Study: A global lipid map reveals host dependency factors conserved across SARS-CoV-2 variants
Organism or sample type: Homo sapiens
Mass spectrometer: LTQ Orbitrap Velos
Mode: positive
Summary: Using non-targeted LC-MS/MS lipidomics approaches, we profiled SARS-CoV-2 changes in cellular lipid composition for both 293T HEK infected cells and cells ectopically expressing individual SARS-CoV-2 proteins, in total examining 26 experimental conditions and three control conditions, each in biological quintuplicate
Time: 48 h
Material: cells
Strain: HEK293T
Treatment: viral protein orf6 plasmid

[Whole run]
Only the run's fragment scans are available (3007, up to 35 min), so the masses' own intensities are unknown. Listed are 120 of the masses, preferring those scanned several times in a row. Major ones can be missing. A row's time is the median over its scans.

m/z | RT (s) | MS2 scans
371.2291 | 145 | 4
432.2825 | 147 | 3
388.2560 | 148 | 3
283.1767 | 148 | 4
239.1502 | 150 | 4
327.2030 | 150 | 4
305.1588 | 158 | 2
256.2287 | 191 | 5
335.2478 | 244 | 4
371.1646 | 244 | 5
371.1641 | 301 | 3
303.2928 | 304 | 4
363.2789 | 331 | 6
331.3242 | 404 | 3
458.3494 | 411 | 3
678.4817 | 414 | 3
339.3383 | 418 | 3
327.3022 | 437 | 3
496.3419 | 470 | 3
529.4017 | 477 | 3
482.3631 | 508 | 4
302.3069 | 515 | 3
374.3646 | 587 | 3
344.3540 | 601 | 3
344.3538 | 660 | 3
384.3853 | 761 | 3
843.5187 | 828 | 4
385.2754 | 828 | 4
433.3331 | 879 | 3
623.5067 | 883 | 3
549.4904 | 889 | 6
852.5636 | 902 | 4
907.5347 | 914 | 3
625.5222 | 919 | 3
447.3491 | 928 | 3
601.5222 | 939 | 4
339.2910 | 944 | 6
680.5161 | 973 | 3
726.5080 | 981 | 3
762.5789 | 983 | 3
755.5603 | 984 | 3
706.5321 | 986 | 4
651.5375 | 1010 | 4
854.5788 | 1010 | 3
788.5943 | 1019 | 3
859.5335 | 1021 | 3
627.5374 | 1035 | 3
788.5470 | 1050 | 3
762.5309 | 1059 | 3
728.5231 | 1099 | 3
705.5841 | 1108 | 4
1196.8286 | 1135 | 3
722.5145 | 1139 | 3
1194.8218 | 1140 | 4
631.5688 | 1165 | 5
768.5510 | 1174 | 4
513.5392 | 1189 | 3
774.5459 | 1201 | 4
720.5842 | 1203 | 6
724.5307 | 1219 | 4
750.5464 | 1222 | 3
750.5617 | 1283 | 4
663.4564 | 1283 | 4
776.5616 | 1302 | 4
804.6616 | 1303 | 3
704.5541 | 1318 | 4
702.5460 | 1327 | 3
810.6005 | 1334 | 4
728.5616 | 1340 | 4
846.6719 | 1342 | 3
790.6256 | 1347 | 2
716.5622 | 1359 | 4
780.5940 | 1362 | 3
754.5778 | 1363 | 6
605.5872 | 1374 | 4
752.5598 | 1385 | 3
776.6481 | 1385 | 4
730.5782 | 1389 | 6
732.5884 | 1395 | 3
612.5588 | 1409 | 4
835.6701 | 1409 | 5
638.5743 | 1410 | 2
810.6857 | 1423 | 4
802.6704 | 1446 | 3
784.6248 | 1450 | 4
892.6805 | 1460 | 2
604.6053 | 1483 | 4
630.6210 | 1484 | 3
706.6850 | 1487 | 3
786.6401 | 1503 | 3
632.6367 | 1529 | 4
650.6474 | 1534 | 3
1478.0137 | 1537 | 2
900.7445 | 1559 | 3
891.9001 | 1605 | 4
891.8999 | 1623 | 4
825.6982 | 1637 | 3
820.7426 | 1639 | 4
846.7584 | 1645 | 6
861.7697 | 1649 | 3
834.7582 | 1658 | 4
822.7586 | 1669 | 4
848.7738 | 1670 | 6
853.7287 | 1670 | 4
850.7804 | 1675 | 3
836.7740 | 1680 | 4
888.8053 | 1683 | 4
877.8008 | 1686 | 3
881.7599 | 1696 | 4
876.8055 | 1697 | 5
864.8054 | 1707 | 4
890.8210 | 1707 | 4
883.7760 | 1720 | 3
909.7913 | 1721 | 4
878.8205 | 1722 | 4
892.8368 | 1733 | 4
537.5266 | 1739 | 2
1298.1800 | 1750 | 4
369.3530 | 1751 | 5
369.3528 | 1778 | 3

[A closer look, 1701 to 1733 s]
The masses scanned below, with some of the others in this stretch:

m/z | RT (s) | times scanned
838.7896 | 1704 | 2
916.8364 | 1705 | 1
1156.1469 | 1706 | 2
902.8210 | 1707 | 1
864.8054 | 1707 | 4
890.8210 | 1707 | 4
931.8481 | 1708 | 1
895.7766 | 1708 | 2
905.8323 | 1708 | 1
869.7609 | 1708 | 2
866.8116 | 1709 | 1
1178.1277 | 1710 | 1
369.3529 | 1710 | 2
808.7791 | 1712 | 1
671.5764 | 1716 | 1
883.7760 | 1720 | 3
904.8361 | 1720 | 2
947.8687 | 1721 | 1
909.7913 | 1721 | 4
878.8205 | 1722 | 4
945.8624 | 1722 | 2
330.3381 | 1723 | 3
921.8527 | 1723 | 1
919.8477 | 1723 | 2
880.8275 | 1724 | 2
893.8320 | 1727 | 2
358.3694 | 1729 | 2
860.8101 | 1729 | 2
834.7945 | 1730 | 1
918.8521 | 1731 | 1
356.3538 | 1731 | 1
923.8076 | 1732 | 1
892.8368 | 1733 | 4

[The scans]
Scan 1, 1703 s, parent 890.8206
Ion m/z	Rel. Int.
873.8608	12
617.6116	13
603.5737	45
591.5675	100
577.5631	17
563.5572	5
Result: Best ion formula, uncertain: C56H108NO6+. A better scan would help confirm this.

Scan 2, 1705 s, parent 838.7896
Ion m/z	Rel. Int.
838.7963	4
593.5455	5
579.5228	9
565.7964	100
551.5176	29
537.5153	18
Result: Ion formula C52H104NO6+; adduct and structure open. Much of the strong signal is not assigned to this ion.

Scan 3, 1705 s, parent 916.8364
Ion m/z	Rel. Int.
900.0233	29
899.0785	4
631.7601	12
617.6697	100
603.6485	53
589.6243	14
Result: Best ion formula, uncertain: C58H110NO6+.

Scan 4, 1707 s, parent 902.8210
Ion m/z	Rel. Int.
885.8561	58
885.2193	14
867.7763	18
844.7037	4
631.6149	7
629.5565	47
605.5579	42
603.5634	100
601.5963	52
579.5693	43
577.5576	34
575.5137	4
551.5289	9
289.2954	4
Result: Ion formula C57H108NO6+; adduct and structure open.

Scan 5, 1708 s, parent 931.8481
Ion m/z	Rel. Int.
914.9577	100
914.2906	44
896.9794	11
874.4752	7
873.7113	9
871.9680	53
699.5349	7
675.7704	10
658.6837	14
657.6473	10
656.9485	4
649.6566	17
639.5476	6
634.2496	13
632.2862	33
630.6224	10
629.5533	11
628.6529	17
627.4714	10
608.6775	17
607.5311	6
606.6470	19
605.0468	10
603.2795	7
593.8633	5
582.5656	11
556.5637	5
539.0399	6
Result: Best ion formula, uncertain: C58H111N2O6+. This ion alone may not settle the call. Much of the strong signal is not assigned to this ion.

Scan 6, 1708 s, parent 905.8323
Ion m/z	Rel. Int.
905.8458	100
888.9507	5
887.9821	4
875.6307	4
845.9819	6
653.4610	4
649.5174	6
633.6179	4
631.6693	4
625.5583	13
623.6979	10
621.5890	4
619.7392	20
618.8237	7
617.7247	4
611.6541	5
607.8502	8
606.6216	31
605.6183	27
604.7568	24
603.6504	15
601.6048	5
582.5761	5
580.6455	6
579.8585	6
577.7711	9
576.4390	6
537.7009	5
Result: Best ion formula, uncertain: C56H109N2O6+. This ion alone may not settle the call.

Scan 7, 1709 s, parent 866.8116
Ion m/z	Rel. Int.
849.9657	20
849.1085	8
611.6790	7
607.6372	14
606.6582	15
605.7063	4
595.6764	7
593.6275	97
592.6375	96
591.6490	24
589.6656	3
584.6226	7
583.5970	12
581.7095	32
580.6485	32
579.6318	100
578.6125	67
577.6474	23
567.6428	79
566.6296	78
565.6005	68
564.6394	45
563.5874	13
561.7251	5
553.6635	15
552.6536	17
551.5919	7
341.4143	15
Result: Best ion formula, uncertain: C54H106NO6+. The selected precursor is its M+2 isotope peak.

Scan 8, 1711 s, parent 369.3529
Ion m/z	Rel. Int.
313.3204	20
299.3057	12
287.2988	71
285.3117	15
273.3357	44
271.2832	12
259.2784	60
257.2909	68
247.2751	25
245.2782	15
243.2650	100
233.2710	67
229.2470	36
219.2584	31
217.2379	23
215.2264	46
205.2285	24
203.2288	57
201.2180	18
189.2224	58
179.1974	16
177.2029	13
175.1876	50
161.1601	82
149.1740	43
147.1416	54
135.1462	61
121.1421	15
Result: Ion formula C27H45+; adduct and structure open. A better scan would help confirm this. Much of the strong signal is not assigned to this ion.

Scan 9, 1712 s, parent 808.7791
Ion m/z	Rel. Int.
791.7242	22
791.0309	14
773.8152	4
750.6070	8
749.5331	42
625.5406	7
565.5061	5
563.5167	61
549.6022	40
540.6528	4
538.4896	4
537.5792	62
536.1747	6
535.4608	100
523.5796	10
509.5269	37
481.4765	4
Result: Best ion formula, uncertain: C51H102NO5+. Much of the strong signal is not assigned to this ion.

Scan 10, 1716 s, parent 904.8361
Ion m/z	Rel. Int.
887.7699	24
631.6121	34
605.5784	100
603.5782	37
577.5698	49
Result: Ion formula C57H110NO6+; adduct and structure open. A better scan would help confirm this.

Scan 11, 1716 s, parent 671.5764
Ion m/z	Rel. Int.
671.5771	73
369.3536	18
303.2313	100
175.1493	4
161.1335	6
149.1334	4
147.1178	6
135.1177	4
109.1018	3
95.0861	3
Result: A weak lead: CE 18:2, C45H76O2, [M+Na]+.
Assigned peaks:
  147.1178 C11H15+
  161.1335 C12H17+
  303.2313 C18H32NaO2+
  369.3536 C27H45+
  671.5771 C45H76NaO2+ precursor

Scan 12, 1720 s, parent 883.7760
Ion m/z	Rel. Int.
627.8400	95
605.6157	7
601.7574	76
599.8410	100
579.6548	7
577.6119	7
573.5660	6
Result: Ion formula C55H104NaO6+; adduct and structure open. A better scan would help confirm this. Much of the strong signal is not assigned to this ion.

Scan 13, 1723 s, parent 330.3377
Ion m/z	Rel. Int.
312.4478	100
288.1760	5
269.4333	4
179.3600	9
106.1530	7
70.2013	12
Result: Ion formula C20H44NO2+; adduct and structure open. A better scan would help confirm this. Much of the strong signal is not assigned to this ion.

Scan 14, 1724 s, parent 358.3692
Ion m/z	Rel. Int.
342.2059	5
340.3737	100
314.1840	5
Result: Best ion formula, uncertain: C22H48NO2+.

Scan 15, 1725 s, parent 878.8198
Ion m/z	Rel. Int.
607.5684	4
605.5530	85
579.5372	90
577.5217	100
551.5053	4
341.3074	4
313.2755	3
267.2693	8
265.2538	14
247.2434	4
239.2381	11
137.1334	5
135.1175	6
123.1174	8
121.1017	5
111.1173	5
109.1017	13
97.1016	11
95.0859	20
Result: triacylglycerol; TG 52:1; C55H104O6; [M+NH4]+.
Assigned peaks:
  95.0859 C7H11+
  97.1016 C7H13+
  109.1017 C8H13+
  111.1173 C8H15+
  121.1017 C9H13+
  123.1174 C9H15+
  135.1175 C10H15+
  137.1334 C10H17+
  239.2381 C16H31O+
  247.2434 C18H31+
  265.2538 C18H33O+
  267.2693 C18H35O+
  551.5053 C35H67O4+
  577.5217 C37H69O4+
  579.5372 C37H71O4+
  605.5530 C39H73O4+
  607.5684 C39H75O4+

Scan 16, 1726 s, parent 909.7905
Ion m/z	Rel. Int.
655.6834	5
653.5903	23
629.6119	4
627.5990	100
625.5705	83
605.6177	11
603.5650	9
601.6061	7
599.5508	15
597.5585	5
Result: Ion formula C57H106NaO6+; adduct and structure open. A better scan would help confirm this.

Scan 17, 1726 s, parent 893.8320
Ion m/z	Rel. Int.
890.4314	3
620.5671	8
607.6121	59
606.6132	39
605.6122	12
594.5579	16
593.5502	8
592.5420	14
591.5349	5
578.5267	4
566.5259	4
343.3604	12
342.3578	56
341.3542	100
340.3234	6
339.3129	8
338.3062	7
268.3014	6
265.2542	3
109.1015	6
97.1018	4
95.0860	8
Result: Best ion formula, uncertain: C55H109N2O6+. This ion alone may not settle the call.

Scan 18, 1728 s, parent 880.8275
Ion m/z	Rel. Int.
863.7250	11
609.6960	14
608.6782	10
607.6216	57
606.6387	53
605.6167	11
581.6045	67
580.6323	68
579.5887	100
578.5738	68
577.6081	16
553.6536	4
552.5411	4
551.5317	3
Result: Best ion formula, uncertain: C55H108NO6+. The selected precursor is its M+2 isotope peak.

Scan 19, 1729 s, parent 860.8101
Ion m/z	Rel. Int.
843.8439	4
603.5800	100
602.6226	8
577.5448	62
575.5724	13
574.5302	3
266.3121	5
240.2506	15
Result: Best ion formula, uncertain: C55H106NO5+. A better scan would help confirm this.

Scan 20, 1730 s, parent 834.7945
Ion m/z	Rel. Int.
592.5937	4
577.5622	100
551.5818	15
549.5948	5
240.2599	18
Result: Best ion formula, uncertain: C53H104NO5+.

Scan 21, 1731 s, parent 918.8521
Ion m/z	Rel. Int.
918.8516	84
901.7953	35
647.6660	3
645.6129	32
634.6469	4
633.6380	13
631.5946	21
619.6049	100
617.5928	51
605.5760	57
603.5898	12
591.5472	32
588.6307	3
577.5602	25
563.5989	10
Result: Ion formula C58H112NO6+; adduct and structure open.

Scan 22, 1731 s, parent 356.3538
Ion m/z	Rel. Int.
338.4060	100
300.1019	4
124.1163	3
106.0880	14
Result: Best ion formula, uncertain: C22H46NO2+. Much of the strong signal is not assigned to this ion.

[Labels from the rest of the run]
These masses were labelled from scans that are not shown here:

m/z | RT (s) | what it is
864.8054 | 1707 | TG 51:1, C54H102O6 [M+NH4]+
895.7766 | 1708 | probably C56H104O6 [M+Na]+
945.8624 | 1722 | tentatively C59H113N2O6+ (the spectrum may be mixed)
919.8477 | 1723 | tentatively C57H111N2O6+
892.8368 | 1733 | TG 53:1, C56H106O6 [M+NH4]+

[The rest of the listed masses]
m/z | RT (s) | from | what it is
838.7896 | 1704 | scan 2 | probably C52H104NO6+ (the spectrum may be mixed)
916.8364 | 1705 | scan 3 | tentatively C58H110NO6+
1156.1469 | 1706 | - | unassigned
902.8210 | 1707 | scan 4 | probably C57H108NO6+
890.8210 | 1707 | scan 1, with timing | probably [M+NH4]+ of the molecule that gives 895.7766 (C56H104O6)
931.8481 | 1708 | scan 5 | tentatively C58H111N2O6+ (the spectrum may be mixed)
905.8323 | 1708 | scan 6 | tentatively C56H109N2O6+
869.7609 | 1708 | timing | probably [M+Na]+ of the molecule that gives 864.8054 (TG 51:1)
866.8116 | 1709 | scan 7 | perhaps an isotope peak of C54H106NO6+
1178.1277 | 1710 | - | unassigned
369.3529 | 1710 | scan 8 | probably C27H45+ (the spectrum may be mixed)
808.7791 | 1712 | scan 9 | tentatively C51H102NO5+ (the spectrum may be mixed)
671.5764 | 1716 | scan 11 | tentatively CE 18:2, C45H76O2 [M+Na]+
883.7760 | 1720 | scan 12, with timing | probably [M+Na]+ of the molecule that gives 878.8205 (TG 52:1)
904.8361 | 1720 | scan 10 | probably C57H110NO6+
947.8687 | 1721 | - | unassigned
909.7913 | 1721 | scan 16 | probably C57H106NaO6+
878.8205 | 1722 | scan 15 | TG 52:1, C55H104O6 [M+NH4]+
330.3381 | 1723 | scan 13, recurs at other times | probably C20H44NO2+ (the spectrum may be mixed) (perhaps background, or a peak's tail)
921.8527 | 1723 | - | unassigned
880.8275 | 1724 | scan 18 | perhaps an isotope peak of C55H108NO6+
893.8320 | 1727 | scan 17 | tentatively C55H109N2O6+
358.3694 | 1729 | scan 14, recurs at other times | tentatively C22H48NO2+ (perhaps background, or a peak's tail)
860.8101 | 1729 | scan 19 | tentatively C55H106NO5+
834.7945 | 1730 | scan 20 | tentatively C53H104NO5+
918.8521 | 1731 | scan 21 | probably C58H112NO6+
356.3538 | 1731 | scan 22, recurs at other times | tentatively C22H46NO2+ (the spectrum may be mixed) (perhaps background, or a peak's tail)
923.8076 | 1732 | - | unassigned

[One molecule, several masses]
- At 1707 s, 2 masses probably come from one molecule, TG 51:1 (C54H102O6): 864.8054 [M+NH4]+ and 869.7609 [M+Na]+.
- At 1708 s, 2 masses probably come from one molecule, C56H104O6: 895.7766 [M+Na]+ and 890.8210 [M+NH4]+.
- At 1722 s, 2 masses probably come from one molecule, TG 52:1 (C55H104O6): 878.8205 [M+NH4]+ and 883.7760 [M+Na]+.